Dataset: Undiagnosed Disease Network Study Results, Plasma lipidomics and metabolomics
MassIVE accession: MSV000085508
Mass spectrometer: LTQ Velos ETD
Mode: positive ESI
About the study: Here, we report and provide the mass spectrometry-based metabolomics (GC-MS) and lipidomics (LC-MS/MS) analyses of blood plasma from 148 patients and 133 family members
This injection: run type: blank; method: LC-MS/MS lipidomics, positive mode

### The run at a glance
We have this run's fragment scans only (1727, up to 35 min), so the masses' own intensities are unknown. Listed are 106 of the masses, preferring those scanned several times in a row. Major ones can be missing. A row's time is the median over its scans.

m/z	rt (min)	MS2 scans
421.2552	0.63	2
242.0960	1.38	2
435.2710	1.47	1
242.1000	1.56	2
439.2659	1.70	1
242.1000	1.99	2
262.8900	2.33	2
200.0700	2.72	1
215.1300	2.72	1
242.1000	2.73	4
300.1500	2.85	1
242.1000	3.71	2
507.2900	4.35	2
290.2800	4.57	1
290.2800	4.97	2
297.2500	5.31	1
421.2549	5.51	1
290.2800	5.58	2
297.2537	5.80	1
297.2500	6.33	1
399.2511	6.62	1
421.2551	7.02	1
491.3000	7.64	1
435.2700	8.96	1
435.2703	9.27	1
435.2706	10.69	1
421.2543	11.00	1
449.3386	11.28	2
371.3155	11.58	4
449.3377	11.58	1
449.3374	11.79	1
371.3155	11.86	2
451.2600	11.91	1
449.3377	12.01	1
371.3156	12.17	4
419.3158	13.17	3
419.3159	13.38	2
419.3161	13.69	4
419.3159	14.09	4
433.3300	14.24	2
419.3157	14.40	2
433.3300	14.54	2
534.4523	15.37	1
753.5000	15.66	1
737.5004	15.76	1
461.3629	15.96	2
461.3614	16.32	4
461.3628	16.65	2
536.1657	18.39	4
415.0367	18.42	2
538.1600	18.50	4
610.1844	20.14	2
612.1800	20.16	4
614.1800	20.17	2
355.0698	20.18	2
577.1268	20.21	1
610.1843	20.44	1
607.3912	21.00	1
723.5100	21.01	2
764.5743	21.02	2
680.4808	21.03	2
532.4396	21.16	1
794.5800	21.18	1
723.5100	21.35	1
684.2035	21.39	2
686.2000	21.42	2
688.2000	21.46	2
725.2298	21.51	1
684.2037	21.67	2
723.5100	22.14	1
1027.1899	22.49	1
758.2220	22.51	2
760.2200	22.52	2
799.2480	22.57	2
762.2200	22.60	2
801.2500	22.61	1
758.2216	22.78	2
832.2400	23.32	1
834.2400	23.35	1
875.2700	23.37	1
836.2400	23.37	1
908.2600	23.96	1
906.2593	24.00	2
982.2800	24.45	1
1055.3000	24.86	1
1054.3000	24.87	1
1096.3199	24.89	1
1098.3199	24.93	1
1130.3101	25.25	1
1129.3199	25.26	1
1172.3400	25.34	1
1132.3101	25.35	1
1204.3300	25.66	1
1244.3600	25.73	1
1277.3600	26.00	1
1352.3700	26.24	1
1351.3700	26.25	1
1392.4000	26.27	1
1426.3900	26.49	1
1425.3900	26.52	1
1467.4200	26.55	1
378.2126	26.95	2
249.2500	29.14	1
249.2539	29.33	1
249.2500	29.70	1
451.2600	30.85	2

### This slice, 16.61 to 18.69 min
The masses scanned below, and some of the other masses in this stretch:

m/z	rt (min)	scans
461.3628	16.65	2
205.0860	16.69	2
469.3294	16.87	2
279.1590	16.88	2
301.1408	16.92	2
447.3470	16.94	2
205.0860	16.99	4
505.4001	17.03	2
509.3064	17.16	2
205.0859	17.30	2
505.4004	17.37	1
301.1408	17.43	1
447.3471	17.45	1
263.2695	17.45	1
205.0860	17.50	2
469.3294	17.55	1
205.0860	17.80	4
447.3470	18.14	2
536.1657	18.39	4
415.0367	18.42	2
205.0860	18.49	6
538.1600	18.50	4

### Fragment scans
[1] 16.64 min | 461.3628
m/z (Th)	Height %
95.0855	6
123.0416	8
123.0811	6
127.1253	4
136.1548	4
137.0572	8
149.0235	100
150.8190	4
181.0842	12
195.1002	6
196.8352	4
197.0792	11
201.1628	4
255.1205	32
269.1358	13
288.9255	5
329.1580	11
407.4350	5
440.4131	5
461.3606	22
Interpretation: Ion C29H49O4+, likely [M+H]+ of C29H48O4; structure open. Class: Benzene and substituted derivatives. This scan alone may not settle the call.
Possible structures for C29H48O4 [M+H]+ (probability):
1-O-decyl 2-O-undecyl benzene-1,2-dicarboxylate, CCCCCCCCCCCOC(=O)c1ccccc1C(=O)OCCCCCCCCCC 0.21
2-henicosoxycarbonylbenzoic acid, CCCCCCCCCCCCCCCCCCCCCOC(=O)c1ccccc1C(=O)O 0.10
other 0.69
Fragment ions:
95.0855: C7H11+
123.0811: C8H11O+
149.0235: C8H5O3+
195.1002: C11H15O3+
201.1628: C15H21+
461.3606: C29H49O4+ precursor

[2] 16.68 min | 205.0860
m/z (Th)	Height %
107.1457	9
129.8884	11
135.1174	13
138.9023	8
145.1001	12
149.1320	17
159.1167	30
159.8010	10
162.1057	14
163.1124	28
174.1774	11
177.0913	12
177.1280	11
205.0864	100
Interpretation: Best ion formula, uncertain: C12H13O3+. This scan alone may not settle the call.

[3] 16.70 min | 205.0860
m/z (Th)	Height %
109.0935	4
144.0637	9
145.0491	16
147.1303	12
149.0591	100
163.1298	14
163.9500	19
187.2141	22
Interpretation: Best ion formula, uncertain: C12H13O3+. This scan alone may not settle the call.
Fragment ions:
149.0591: C9H9O2+ loss of C3H4O

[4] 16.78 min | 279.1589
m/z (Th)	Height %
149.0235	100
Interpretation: Ion C16H23O4+, likely [M+H]+ of C16H22O4; structure open. Class: Benzene and substituted derivatives.
Possible structures for C16H22O4 [M+H]+ (probability):
Octyl hydrogen phthalate, CCCCCCCCOC(=O)c1ccccc1C(=O)O 0.25
Diisobutyl phthalate, CC(C)COC(=O)c1ccccc1C(=O)OCC(C)C 0.06
Dibutyl phthalate, CCCCOC(=O)c1ccccc1C(=O)OCCCC 0.06
other 0.63
Fragment ions:
149.0235: C8H5O3+ loss of C8H18O

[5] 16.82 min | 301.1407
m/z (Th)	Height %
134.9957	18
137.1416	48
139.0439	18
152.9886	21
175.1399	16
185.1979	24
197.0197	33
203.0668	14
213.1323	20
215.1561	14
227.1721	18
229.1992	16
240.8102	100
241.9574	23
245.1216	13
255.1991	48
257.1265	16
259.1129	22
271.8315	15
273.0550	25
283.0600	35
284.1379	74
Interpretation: Composition C16H22NaO4+; not identified further. This ion alone may not settle the call. Some main peaks are unassigned, so the spectrum may be mixed.

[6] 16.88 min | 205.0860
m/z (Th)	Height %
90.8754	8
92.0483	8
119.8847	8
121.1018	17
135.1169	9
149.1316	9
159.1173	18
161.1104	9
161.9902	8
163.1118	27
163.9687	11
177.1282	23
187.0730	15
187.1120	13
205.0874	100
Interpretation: Best ion formula, uncertain: C12H13O3+. This scan alone may not settle the call.

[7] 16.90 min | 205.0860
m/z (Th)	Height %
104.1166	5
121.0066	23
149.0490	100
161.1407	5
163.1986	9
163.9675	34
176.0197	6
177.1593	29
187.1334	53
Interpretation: Best ion formula, uncertain: C12H13O3+. This scan alone may not settle the call. Some main peaks are unassigned, so the spectrum may be mixed.

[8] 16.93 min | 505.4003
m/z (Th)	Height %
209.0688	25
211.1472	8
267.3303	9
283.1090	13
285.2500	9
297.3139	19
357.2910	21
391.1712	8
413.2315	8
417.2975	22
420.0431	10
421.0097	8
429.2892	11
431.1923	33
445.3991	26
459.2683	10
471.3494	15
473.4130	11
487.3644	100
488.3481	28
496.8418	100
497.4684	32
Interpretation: Best ion formula, uncertain: C30H53N2O4+. This scan alone may not settle the call.

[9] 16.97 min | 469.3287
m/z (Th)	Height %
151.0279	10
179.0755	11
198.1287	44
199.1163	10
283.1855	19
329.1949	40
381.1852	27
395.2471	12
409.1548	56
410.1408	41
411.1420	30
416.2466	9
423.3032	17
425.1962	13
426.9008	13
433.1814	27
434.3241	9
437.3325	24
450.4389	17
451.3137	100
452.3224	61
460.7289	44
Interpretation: Best ion formula, uncertain: C28H46NaO4+.

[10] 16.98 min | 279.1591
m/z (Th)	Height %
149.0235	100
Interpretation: [M+H]+ of C16H22O4; a weak lead is Dibutyl phthalate, CCCCOC(=O)c1ccccc1C(=O)OCCCC or something close to it. Class: Benzene and substituted derivatives.
Fragment ions:
149.0235: C8H5O3+ loss of C8H18O

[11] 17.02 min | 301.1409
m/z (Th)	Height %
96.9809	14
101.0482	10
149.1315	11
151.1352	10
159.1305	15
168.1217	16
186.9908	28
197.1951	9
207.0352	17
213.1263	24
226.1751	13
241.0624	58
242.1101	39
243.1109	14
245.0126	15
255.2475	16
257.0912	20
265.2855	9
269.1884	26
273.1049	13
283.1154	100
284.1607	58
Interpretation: Composition C16H22NaO4+; not identified further. This ion alone may not settle the call. Some main peaks are unassigned, so the spectrum may be mixed.

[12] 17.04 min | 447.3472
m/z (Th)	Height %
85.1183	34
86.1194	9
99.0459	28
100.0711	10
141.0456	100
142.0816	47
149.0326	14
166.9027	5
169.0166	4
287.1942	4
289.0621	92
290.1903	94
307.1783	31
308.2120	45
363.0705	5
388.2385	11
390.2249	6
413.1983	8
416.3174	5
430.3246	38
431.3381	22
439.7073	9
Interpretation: Best ion formula, uncertain: C29H43N4+.

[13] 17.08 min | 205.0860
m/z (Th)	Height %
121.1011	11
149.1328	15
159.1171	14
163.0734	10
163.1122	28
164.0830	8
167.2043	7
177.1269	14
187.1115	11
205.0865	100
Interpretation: Best ion formula, uncertain: C12H13O3+. This scan alone may not settle the call.

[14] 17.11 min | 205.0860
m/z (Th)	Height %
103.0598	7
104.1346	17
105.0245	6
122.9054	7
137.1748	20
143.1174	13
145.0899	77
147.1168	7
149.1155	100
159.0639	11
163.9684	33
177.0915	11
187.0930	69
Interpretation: Best ion formula, uncertain: C12H13O3+. This scan alone may not settle the call. Some main peaks are unassigned, so the spectrum may be mixed.

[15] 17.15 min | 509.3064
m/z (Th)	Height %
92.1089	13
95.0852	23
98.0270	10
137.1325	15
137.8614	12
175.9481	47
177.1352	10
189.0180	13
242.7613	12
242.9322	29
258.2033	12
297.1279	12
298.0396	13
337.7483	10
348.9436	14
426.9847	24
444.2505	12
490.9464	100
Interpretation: Fragments with one fitting formula: 137.1325 C10H17+, 95.0852 C7H11+.

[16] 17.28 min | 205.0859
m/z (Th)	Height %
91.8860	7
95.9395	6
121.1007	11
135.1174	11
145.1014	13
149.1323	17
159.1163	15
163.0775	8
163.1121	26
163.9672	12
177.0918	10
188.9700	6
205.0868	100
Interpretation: Best ion formula, uncertain: C12H13O3+. This scan alone may not settle the call.

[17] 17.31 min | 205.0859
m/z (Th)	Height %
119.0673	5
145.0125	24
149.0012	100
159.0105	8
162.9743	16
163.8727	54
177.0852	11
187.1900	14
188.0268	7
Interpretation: Best ion formula, uncertain: C12H13O3+. This scan alone may not settle the call. Some main peaks are unassigned, so the spectrum may be mixed.

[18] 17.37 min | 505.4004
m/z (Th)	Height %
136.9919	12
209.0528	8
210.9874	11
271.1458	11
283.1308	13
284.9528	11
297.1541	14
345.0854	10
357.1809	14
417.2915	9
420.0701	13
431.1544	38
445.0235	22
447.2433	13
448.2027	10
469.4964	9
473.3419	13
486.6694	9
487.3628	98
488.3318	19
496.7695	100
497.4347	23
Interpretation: Best ion formula, uncertain: C30H53N2O4+. This scan alone may not settle the call. Some main peaks are unassigned, so the spectrum may be mixed.

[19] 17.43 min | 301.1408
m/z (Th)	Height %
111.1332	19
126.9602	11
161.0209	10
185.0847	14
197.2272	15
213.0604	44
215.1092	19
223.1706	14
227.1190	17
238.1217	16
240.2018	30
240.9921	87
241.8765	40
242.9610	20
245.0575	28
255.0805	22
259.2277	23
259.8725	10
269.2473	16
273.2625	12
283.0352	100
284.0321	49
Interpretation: Composition C16H22NaO4+; not identified further. This ion alone may not settle the call. Some main peaks are unassigned, so the spectrum may be mixed.

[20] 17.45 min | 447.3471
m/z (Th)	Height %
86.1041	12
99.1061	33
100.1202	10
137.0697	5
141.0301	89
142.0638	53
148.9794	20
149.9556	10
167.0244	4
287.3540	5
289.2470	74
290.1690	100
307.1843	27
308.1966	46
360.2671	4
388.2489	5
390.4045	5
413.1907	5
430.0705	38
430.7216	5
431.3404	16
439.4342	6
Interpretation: Best ion formula, uncertain: C28H47O4+. This scan alone may not settle the call. Some main peaks are unassigned, so the spectrum may be mixed.

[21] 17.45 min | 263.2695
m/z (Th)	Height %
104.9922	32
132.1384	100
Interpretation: Best ion formula, uncertain: C14H35N2O2+. This scan alone may not settle the call.
Fragment ions:
132.1384: C7H18NO+ loss of C7H17NO

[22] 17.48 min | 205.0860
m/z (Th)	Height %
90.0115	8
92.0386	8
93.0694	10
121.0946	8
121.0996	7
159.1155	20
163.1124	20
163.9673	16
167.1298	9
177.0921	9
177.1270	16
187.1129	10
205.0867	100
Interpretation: Best ion formula, uncertain: C12H13O3+. This scan alone may not settle the call.

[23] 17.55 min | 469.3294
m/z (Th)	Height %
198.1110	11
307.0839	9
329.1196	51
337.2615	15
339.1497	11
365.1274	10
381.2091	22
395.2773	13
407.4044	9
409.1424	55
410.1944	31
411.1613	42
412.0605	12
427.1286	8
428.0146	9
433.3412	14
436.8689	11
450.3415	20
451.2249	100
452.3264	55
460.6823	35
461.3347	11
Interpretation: Best ion formula, uncertain: C28H46NaO4+. This ion alone may not settle the call.

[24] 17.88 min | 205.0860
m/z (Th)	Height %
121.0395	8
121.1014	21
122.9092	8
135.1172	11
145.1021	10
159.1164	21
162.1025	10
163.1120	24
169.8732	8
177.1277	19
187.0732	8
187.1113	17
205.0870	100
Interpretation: Best ion formula, uncertain: C12H13O3+. This scan alone may not settle the call.

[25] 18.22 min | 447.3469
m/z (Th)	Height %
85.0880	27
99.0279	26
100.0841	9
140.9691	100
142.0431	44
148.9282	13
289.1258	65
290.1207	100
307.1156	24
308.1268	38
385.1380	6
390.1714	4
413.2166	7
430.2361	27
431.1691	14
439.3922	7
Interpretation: Best ion formula, uncertain: C28H47O4+. This scan alone may not settle the call. Some main peaks are unassigned, so the spectrum may be mixed.

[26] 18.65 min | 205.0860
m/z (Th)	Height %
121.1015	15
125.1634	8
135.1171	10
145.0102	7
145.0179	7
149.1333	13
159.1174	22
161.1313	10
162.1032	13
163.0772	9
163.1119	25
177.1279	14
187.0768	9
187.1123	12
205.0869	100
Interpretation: Best ion formula, uncertain: C12H13O3+. This scan alone may not settle the call.

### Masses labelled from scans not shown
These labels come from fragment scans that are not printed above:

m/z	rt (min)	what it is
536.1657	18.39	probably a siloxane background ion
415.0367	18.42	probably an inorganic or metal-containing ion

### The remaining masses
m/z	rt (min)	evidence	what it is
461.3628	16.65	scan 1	probably C29H48O4 [M+H]+
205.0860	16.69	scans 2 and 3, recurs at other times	tentatively C12H13O3+ (perhaps background, or a peak's tail)
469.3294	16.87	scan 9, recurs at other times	tentatively C28H46NaO4+ (perhaps background, or a peak's tail)
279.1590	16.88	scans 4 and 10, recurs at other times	tentatively Dibutyl phthalate or an isomer, C16H22O4 [M+H]+, usually a lab contaminant (perhaps background, or a peak's tail)
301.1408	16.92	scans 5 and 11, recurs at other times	probably C16H22NaO4+ (the spectrum may be mixed) (perhaps background, or a peak's tail)
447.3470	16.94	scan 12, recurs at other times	tentatively C29H43N4+ (perhaps background, or a peak's tail)
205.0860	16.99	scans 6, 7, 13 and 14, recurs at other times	tentatively C12H13O3+ (perhaps background, or a peak's tail)
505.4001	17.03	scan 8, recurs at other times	tentatively C30H53N2O4+ (perhaps background, or a peak's tail)
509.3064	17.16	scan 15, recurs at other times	unlabelled (perhaps background, or a peak's tail)
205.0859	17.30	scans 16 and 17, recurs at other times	tentatively C12H13O3+ (perhaps background, or a peak's tail)
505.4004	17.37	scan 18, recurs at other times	tentatively C30H53N2O4+ (the spectrum may be mixed) (perhaps background, or a peak's tail)
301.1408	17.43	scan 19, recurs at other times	probably C16H22NaO4+ (the spectrum may be mixed) (perhaps background, or a peak's tail)
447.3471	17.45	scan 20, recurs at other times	tentatively C28H47O4+ (the spectrum may be mixed) (perhaps background, or a peak's tail)
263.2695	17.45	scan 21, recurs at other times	tentatively C14H35N2O2+ (perhaps background, or a peak's tail)
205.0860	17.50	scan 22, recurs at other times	tentatively C12H13O3+ (perhaps background, or a peak's tail)
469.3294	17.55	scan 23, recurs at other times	tentatively C28H46NaO4+ (perhaps background, or a peak's tail)
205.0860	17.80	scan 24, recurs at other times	tentatively C12H13O3+ (perhaps background, or a peak's tail)
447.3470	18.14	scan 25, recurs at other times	tentatively C28H47O4+ (the spectrum may be mixed) (perhaps background, or a peak's tail)
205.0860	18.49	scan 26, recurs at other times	tentatively C12H13O3+ (perhaps background, or a peak's tail)
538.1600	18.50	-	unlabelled